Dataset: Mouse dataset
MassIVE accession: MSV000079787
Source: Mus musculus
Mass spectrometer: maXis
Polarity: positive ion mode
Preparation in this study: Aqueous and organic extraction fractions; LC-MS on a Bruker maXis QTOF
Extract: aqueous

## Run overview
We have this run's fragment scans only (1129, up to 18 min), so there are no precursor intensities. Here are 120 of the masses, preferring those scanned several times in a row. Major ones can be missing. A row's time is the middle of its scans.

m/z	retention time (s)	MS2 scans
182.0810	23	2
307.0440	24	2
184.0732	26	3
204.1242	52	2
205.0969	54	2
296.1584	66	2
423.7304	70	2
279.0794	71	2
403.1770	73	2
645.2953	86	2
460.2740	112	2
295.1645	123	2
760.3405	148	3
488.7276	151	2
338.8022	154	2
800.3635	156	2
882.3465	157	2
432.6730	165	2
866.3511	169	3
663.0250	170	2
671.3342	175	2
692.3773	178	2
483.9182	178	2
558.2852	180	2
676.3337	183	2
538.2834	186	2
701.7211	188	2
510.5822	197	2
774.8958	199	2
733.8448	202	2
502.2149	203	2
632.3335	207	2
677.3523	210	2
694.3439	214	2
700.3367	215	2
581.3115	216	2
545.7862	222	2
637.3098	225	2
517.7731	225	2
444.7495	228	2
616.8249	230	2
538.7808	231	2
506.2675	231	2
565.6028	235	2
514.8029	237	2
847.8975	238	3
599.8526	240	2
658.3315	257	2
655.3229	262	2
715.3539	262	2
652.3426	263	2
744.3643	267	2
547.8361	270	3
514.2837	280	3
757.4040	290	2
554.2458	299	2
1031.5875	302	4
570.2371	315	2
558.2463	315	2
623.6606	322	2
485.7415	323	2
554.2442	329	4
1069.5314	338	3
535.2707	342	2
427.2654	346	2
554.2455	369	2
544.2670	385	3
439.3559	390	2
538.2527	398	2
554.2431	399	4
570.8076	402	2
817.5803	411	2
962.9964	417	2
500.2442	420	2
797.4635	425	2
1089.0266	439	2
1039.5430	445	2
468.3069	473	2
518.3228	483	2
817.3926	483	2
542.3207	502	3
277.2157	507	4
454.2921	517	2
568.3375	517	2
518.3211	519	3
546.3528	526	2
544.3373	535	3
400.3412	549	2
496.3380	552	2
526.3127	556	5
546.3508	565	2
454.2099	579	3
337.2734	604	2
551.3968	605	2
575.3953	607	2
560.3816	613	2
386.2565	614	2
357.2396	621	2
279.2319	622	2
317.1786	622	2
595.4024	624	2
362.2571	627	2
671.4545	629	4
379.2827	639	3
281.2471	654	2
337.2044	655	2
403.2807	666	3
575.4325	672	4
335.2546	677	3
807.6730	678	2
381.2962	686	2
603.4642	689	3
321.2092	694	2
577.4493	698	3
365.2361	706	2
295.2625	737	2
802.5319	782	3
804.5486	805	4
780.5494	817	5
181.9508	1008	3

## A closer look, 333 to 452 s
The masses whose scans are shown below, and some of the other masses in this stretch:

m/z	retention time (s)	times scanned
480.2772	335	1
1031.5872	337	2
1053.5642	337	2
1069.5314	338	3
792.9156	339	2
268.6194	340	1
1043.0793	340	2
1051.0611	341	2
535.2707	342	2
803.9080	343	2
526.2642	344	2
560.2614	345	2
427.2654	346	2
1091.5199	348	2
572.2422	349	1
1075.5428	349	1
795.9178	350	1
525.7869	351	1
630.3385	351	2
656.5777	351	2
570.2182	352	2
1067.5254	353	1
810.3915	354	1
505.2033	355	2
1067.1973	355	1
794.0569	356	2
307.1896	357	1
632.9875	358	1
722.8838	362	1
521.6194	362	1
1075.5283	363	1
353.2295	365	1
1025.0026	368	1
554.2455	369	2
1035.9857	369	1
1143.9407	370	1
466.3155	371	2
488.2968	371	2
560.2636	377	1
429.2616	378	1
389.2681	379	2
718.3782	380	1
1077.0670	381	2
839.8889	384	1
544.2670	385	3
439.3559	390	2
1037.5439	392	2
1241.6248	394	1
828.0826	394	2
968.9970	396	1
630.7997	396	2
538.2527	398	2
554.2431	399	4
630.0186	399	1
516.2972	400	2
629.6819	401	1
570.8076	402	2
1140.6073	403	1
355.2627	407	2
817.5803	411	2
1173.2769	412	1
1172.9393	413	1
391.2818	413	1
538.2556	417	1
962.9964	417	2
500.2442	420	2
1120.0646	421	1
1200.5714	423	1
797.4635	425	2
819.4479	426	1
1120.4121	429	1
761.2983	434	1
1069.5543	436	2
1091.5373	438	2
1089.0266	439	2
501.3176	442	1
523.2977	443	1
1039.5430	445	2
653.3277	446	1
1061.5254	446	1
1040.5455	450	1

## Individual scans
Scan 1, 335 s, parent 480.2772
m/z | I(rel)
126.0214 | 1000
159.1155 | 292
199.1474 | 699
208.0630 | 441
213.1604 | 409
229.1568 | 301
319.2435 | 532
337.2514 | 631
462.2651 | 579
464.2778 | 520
The ion is C26H42NO5S+. Confidence 1.00. Class: Steroids and steroid derivatives.
Fragment ions: 126.0214 C2H8NO3S+ | 159.1155 C12H15+ | 199.1474 C15H19+ | 208.0630 C7H14NO4S+ | 229.1568 C16H21O+ | 337.2514 C24H33O+ | 462.2651 C26H40NO4S+ (loss of H2O)

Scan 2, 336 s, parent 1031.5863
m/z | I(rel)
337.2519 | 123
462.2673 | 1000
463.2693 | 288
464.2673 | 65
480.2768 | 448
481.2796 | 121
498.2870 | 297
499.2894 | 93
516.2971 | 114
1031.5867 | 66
The ion is C52H91N2O14S2+. Confidence 1.00. Class: Steroids and steroid derivatives.

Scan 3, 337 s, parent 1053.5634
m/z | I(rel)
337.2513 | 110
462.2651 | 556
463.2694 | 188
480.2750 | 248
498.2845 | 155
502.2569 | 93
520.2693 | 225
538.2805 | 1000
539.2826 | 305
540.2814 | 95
The ion is C52H90N2NaO14S2+. Some main peaks are unassigned, so the spectrum may be mixed.

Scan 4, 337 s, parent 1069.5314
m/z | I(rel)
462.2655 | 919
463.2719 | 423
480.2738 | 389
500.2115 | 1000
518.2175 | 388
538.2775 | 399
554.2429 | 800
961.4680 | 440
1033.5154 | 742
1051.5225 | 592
Precursor loses H2O to 1051.5225, 2 H2O to 1033.5154.

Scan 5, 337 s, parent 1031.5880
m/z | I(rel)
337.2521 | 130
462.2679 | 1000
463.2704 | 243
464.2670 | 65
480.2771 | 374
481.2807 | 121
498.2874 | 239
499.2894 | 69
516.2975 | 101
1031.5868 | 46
The ion is C52H91N2O14S2+. Confidence 1.00.

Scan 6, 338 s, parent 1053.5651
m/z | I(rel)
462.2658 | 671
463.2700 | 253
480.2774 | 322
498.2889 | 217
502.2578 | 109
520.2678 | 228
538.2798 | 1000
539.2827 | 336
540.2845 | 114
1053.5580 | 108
The ion is C52H90N2NaO14S2+.

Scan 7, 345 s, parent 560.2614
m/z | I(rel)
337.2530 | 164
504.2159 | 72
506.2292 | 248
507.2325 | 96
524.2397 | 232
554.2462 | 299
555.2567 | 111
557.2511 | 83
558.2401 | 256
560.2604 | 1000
Precursor loses 2 H2O to 524.2397, 3 H2O to 506.2292.

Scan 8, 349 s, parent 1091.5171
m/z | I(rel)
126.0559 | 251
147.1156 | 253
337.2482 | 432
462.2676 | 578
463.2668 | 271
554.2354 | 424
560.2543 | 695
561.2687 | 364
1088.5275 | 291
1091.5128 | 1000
Small ions: 126.0559 C6H8NO2+.

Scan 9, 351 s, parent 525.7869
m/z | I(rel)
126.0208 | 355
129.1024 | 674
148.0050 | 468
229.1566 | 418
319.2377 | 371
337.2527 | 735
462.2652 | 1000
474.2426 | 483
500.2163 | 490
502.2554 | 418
No confident match or formula.

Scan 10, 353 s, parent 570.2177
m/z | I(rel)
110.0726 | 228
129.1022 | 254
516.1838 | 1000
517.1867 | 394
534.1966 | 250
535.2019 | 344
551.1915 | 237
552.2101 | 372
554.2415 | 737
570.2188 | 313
Precursor loses H2O to 552.2101, 2 H2O to 534.1966, 3 H2O to 516.1838.

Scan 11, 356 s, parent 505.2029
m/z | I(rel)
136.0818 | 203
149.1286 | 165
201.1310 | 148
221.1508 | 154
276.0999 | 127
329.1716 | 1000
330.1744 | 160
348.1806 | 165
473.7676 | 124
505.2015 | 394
Tentative composition C24H34NaO10+. A better scan would help confirm this.

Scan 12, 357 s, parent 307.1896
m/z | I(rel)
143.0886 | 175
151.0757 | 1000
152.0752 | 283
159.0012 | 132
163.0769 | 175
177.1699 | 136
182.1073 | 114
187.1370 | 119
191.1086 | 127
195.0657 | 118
Tentative composition C18H27O4+. Some main peaks are unassigned, so the spectrum may be mixed.

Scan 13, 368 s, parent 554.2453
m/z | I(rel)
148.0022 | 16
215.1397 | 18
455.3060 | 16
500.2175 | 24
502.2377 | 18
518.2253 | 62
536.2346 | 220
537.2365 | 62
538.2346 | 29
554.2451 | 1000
Precursor loses H2O to 536.2346, 2 H2O to 518.2253, 3 H2O to 500.2175.

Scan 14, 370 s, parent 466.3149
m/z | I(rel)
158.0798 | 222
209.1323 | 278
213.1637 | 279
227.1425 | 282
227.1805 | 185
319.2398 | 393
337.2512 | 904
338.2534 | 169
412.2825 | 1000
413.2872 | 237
Level 3: C26H43NO6 | [M+H]+ | glycocholic acid or isomer | CC(CCC(=O)NCC(=O)O)C1CCC2C3C(O)CC4CC(O)CCC4(C)C3CC(O)C12C Alternative with the same formula: glycohyocholic acid (CC(CCC(=O)NCC(=O)O)C1CCC2C3C(O)C(O)C4CC(O)CCC4(C)C3CCC12C).
Fragment ions: 158.0798 C7H12NO3+ | 209.1323 C16H17+ | 213.1637 C16H21+ | 227.1425 C16H19O+ | 227.1805 C17H23+ | 319.2398 C24H31+ | 337.2512 C24H33O+ | 412.2825 C26H38NO3+ (loss of 3 H2O)

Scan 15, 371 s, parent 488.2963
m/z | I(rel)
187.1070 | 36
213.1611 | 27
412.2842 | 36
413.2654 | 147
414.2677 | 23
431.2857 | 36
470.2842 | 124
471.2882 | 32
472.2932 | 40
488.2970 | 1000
Comes out with scan 14, and the two masses fit one molecule, C26H43NO6, as [M+H]+ there and [M+Na]+ here. [M+Na]+ of C26H43NO6; probably glycocholic acid, CC(CCC(=O)NCC(=O)O)C1CCC2C3C(O)CC4CC(O)CCC4(C)C3CC(O)C12C or a near isomer.

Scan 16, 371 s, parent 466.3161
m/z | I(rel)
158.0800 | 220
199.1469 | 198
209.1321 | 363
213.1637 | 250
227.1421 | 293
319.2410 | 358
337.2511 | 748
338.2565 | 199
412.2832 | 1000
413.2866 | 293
Appears at about the same time as scan 15, and together they fit one molecule, C26H43NO6, as [M+Na]+ there and [M+H]+ here. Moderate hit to glycocholic acid, CC(CCC(=O)NCC(=O)O)C1CCC2C3C(O)CC4CC(O)CCC4(C)C3CC(O)C12C; C26H43NO6 as [M+H]+. The formula is firmer than the structure.
Fragment ions: 158.0800 C7H12NO3+ | 199.1469 C15H19+ | 209.1321 C16H17+ | 213.1637 C16H21+ | 227.1421 C16H19O+ | 319.2410 C24H31+ | 337.2511 C24H33O+ | 412.2832 C26H38NO3+ (loss of 3 H2O)

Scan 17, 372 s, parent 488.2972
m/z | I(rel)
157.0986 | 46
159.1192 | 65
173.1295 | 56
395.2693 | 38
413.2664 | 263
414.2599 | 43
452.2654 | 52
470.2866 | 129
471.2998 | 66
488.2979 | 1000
Elutes with scan 14, and the two masses fit one molecule, C26H43NO6, as [M+H]+ there and [M+Na]+ here. The ion is then C26H43NNaO6+.
Fragment ions: 413.2664 C24H38NaO4+ (loss of C2H5NO2) | 414.2599 C23H37NNaO4+ (loss of C3H6O2) | 470.2866 C26H41NNaO5+ (loss of H2O) | 488.2979 precursor

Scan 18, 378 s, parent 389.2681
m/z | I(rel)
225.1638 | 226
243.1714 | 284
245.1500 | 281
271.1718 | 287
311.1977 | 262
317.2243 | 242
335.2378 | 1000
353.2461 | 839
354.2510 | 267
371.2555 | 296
[M+H-H2O]+ of C24H38O5; best candidate, uncertain: 7-Ketodeoxycholic acid, CC(CCC(=O)O)C1CCC2C3C(=O)CC4CC(O)CCC4(C)C3CC(O)C12C.

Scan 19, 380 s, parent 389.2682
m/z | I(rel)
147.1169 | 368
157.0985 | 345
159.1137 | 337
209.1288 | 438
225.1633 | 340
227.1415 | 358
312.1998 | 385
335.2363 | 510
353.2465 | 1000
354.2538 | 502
The ion is C24H37O4+. Confidence 1.00. Class: Steroids and steroid derivatives.
Fragment ions: 147.1169 C11H15+ | 225.1633 C17H21+ | 227.1415 C16H19O+ | 335.2363 C24H31O+ (loss of 3 H2O) | 353.2465 C24H33O2+ (loss of 2 H2O) | 354.2538 C24H34O2+•

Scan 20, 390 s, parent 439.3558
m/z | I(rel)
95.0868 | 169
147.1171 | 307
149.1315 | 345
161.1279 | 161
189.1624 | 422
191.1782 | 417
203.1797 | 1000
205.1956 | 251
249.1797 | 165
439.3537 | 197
The ion is C30H47O2+. Confidence 0.99. Class: Prenol lipids.
Fragment ions: 147.1171 C11H15+ | 149.1315 C11H17+ | 189.1624 C14H21+ | 191.1782 C14H23+ | 203.1797 C15H23+ | 205.1956 C15H25+ | 439.3537 precursor

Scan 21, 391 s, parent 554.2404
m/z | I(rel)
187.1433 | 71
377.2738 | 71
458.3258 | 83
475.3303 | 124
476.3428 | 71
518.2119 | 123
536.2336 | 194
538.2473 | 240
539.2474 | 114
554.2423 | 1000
Precursor loses H2O to 536.2336.

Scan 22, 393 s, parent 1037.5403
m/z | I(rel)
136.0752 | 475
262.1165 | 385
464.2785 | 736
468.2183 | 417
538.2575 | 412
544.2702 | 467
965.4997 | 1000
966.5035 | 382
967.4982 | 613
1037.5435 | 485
Unknown.

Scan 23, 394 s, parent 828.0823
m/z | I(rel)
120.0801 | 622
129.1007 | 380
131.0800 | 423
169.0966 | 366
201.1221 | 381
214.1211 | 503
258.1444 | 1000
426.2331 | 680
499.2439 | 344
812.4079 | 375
Small ions: 131.0800 C5H11N2O2+, 120.0801 C8H10N+.

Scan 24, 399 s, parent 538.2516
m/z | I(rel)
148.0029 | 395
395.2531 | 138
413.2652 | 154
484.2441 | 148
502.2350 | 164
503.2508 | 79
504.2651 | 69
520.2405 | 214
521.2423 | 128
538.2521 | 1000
Precursor loses H2O to 520.2405, H2S to 504.2651.

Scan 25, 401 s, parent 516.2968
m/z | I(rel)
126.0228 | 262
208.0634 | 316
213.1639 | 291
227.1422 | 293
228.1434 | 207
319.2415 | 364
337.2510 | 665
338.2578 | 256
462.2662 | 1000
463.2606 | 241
[M+H]+ of C26H45NO7S. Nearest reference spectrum Taurocholic acid, CC(CCC(=O)NCCS(=O)(=O)O)C1CCC2C3C(O)CC4CC(O)CCC4(C)C3CC(O)C12C; the fit is partial, so an isomer is as likely. Ambiguous: CC(CCC(=O)NCCS(=O)(=O)O)C1C(O)CC2C3C(O)CC4CC(O)CCC4(C)C3CCC21C fits too.
Fragment ions: 126.0228 C2H8NO3S+ | 208.0634 C7H14NO4S+ | 213.1639 C16H21+ | 227.1422 C16H19O+ | 319.2415 C24H31+ | 337.2510 C24H33O+ | 338.2578 C24H34O+• | 462.2662 C26H40NO4S+ (loss of 3 H2O)

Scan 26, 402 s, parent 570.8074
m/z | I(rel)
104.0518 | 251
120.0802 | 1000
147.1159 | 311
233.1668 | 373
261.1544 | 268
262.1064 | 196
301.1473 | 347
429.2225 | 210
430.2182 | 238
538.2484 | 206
Small ions: 120.0802 C8H10N+.

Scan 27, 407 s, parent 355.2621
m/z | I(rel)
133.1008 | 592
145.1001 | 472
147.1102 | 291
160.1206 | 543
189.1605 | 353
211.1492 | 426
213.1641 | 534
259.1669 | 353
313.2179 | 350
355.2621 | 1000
Tentative composition C24H35O2+.

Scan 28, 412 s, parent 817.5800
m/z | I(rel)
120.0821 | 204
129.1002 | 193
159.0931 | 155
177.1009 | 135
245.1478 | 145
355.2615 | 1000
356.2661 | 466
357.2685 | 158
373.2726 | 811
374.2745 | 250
Not annotated.

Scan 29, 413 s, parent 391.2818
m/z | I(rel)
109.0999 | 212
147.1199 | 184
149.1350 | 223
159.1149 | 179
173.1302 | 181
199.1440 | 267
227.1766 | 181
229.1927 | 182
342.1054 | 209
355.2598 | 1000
The ion is C24H39O4+. A better scan would help confirm this. Some main peaks are unassigned, so the spectrum may be mixed.

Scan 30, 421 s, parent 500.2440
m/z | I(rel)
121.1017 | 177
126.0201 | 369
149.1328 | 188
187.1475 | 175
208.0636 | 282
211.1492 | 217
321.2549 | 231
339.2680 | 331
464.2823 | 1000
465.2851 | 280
Small ions: 149.1328 C11H17+, 121.1017 C9H13+.

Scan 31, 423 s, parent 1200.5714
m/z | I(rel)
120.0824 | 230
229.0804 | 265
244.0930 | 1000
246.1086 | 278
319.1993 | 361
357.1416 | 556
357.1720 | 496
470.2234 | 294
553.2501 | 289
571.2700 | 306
Not annotated.

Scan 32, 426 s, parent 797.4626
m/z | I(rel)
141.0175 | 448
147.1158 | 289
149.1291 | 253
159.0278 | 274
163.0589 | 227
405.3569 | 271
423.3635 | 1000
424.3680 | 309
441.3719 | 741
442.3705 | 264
Tentative composition C42H69O14+. Confidence 0.88.
Chance of each structure: Soyasaponin III, CC1(C)CC(O)C2(C)CCC3(C)C(=CCC4C5(C)CCC(OC6OC(C(=O)O)C(O)C(O)C6OC6OC(CO)C(O)C(O)C6O)C(C)(CO)C5CCC43C)C2C1 as [M+H]+: 23% | CC(CCC(OC1OC(COC2OC(C(=O)O)C(O)C(O)C2O)C(O)C(O)C1O)C(C)(C)O)C1CCC2(C)C3CC=C4C(CCC(O)C4(C)C)C3(C)C(O)CC12C as [M+H-H2O]+ (in silico): 4% | not listed: 73%
Fragment ions: 141.0175 C6H5O4+ | 147.1158 C11H15+ | 159.0278 C6H7O5+ | 163.0589 C6H11O5+ | 405.3569 C23H49O5+ | 423.3635 C30H47O+ | 441.3719 C30H49O2+

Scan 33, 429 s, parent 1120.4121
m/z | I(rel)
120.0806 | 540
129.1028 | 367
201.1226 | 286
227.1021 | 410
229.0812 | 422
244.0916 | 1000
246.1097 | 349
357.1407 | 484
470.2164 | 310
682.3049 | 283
Small ions: 120.0806 C8H10N+.

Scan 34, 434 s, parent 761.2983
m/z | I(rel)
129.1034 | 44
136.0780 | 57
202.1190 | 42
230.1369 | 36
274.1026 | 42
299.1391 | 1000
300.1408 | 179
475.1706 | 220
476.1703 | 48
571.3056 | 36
[M+H]+ of C39H44N4O12; a weak lead is Bilirubin glucuronide, C=CC1=C(C)C(=Cc2[nH]c(Cc3[nH]c(C=C4NC(=O)C(C)=C4C=C)c(C)c3CCC(=O)O)c(CCC(=O)OC3OC(C(=O)O)C(O)C(O)C3O)c2C)NC1=O or something close to it. Confidence 0.52. Class: Tetrapyrroles and derivatives.
Chance of each structure for C39H44N4O12 [M+H]+: Bilirubin glucuronide, C=CC1=C(C)C(=Cc2[nH]c(Cc3[nH]c(C=C4NC(=O)C(C)=C4C=C)c(C)c3CCC(=O)O)c(CCC(=O)OC3OC(C(=O)O)C(O)C(O)C3O)c2C)NC1=O: 22% | mono(glucosyluronic acid)bilirubin, C=CC1=C(C)C(=Cc2[nH]c(Cc3[nH]c(C=C4NC(=O)C(C)=C4C=C)c(C)c3CCC(=O)OC3OC(C(=O)O)C(O)C(O)C3O)c(CCC(=O)O)c2C)NC1=O: 21% | C=CC1=C(C)C(=Cc2[nH]c(Cc3[nH]c(C=C4NC(=O)C(C)=C4C=C)c(C)c3CCC(=O)O)c(CCC(=O)OC3C(O)C(O)OC(C(=O)O)C3O)c2C)NC1=O: 3% | C=CC1=C(C)C(=Cc2[nH]c(Cc3[nH]c(C=C4NC(=O)C(C)=C4C=C)c(C)c3CCC(=O)O)c(CCC(=O)OC3C(O)OC(C(=O)O)C(O)C3O)c2C)NC1=O: 3% | not listed: 51%
Fragment ions: 202.1190 C8H16N3O3+ | 274.1026 C10H16N3O6+ | 299.1391 C17H19N2O3+ | 475.1706 C23H27N2O9+ | 476.1703 C27H26NO7+

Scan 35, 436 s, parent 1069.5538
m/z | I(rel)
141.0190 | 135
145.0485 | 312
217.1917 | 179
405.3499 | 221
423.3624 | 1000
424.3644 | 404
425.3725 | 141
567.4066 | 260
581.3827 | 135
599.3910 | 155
[M+H]+ of C54H84O21; a weak lead is Soyasaponin bg, CC1=C(O)C(=O)CC(OC2CC(C)(C)CC3C4=CCC5C6(C)CCC(OC7OC(C(=O)O)C(O)C(O)C7OC7OC(CO)C(O)C(O)C7OC7OC(C)C(O)C(O)C7O)C(C)(CO)C6CCC5(C)C4(C)CCC23C)O1 or something close to it. Confidence 0.68.
Fragment ions: 141.0190 C6H5O4+ | 145.0485 C6H9O4+ | 405.3499 C30H45+ | 423.3624 C30H47O+ | 599.3910 C36H55O7+

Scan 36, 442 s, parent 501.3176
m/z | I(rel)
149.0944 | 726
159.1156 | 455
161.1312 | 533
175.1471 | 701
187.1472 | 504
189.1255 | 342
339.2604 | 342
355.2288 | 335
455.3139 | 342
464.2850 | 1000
Tentative composition C30H45O6+. Confidence 0.78.
Fragment ions: 159.1156 C12H15+ | 161.1312 C12H17+ | 175.1471 C13H19+ | 187.1472 C14H19+ | 355.2288 C23H31O3+ | 455.3139 C29H43O4+ (loss of CH2O2)

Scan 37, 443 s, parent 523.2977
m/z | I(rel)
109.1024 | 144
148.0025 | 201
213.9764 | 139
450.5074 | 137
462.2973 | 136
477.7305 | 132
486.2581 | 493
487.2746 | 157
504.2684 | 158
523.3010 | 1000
Tentative composition C30H44NaO6+. This ion alone may not settle the call. Some main peaks are unassigned, so the spectrum may be mixed.

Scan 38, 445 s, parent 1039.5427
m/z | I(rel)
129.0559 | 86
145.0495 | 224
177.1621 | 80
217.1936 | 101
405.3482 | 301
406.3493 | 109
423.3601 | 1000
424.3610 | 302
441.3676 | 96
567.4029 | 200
[M+H]+ of C53H82O20; probably 3-Rha(1-2)Ara(1-2)GluA-22-DDMP Soyasaponenol B (NMR), CC1=C(O)C(=O)CC(OC2CC(C)(C)CC3C4=CCC5C6(C)CCC(OC7OC(C(=O)O)C(O)C(O)C7OC7OCC(O)C(O)C7OC7OC(C)C(O)C(O)C7O)C(C)(CO)C6CCC5(C)C4(C)CCC23C)O1 or a near isomer. A better scan would help confirm this. Confidence 0.71.
Chance of each structure for C53H82O20 [M+H]+: 3-Rha(1-2)Ara(1-2)GluA-22-DDMP Soyasaponenol B (NMR), CC1=C(O)C(=O)CC(OC2CC(C)(C)CC3C4=CCC5C6(C)CCC(OC7OC(C(=O)O)C(O)C(O)C7OC7OCC(O)C(O)C7OC7OC(C)C(O)C(O)C7O)C(C)(CO)C6CCC5(C)C4(C)CCC23C)O1: 38% | not listed: 62%
Fragment ions: 145.0495 C6H9O4+ | 217.1936 C16H25+ | 405.3482 C30H45+ | 423.3601 C30H47O+

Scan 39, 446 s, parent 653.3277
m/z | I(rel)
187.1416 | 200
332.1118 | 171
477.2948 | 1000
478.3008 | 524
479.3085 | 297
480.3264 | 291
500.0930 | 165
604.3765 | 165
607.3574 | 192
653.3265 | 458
Tentative composition C35H50NaO10+.

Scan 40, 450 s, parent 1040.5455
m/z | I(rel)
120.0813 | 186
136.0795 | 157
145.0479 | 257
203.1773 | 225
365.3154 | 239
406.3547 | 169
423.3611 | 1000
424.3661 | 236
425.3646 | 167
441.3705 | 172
Small ions: 120.0813 C8H10N+.

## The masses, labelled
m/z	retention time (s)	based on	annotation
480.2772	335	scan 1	C26H42NO5S+
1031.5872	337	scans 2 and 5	C52H91N2O14S2+
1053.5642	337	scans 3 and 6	probably C52H90N2NaO14S2+ (the spectrum may be mixed)
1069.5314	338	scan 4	no label
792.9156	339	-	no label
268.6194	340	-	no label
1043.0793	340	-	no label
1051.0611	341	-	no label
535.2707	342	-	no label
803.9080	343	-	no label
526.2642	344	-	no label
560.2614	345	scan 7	no label
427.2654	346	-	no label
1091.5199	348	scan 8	no label
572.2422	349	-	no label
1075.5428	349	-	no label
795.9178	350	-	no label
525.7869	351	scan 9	no label
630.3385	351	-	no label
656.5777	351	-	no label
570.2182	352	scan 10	no label
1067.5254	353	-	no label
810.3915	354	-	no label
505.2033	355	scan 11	tentatively C24H34NaO10+
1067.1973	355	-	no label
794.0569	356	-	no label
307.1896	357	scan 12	tentatively C18H27O4+ (the spectrum may be mixed)
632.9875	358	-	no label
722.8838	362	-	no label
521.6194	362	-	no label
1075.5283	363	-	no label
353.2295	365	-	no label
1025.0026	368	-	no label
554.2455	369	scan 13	no label
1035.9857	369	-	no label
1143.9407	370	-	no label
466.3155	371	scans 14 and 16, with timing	probably [M+H]+ of the molecule that gives 488.2968 (likely glycocholic acid or an isomer)
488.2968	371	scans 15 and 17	likely glycocholic acid or an isomer, C26H43NO6 [M+Na]+
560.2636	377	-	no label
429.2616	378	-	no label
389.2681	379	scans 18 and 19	tentatively 7-Ketodeoxycholic acid, C24H38O5 [M+H-H2O]+
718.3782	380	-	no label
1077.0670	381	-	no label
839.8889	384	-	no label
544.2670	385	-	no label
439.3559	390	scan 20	C30H47O2+
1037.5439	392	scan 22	no label
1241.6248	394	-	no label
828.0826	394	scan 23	no label
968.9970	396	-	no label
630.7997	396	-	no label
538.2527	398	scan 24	no label
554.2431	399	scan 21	no label
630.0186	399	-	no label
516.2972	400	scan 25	tentatively Taurocholic acid or an isomer, C26H45NO7S [M+H]+
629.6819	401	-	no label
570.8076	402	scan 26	no label
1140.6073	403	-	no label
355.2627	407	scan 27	tentatively C24H35O2+
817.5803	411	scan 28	no label
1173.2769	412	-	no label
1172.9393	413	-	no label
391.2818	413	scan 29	probably C24H39O4+ (the spectrum may be mixed)
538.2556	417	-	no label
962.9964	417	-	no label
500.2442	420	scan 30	no label
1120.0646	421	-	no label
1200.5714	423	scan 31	no label
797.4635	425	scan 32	tentatively C42H69O14+
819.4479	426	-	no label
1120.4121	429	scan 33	no label
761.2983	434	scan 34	tentatively Bilirubin glucuronide or an isomer, C39H44N4O12 [M+H]+
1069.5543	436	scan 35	tentatively Soyasaponin bg or an isomer, C54H84O21 [M+H]+
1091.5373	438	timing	probably [M+Na]+ of the molecule that gives 1069.5543 (tentatively Soyasaponin bg or an isomer)
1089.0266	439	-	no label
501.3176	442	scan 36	tentatively C30H45O6+
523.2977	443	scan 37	tentatively C30H44NaO6+ (the spectrum may be mixed)
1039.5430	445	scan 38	likely 3-Rha(1-2)Ara(1-2)GluA-22-DDMP Soyasaponenol B (NMR) or an isomer, C53H82O20 [M+H]+
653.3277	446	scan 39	tentatively C35H50NaO10+
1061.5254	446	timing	probably [M+Na]+ of the molecule that gives 1039.5430 (C53H82O20)
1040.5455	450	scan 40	no label

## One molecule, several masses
- At 371 s, 2 masses probably come from one molecule, likely glycocholic acid or an isomer (C26H43NO6): 488.2968 [M+Na]+ and 466.3155 [M+H]+.
- At 436 s, 2 masses probably come from one molecule, tentatively Soyasaponin bg or an isomer (C54H84O21): 1069.5543 [M+H]+ and 1091.5373 [M+Na]+.
- At 445 s, 2 masses probably come from one molecule, likely 3-Rha(1-2)Ara(1-2)GluA-22-DDMP Soyasaponenol B (NMR) or an isomer (C53H82O20): 1039.5430 [M+H]+ and 1061.5254 [M+Na]+.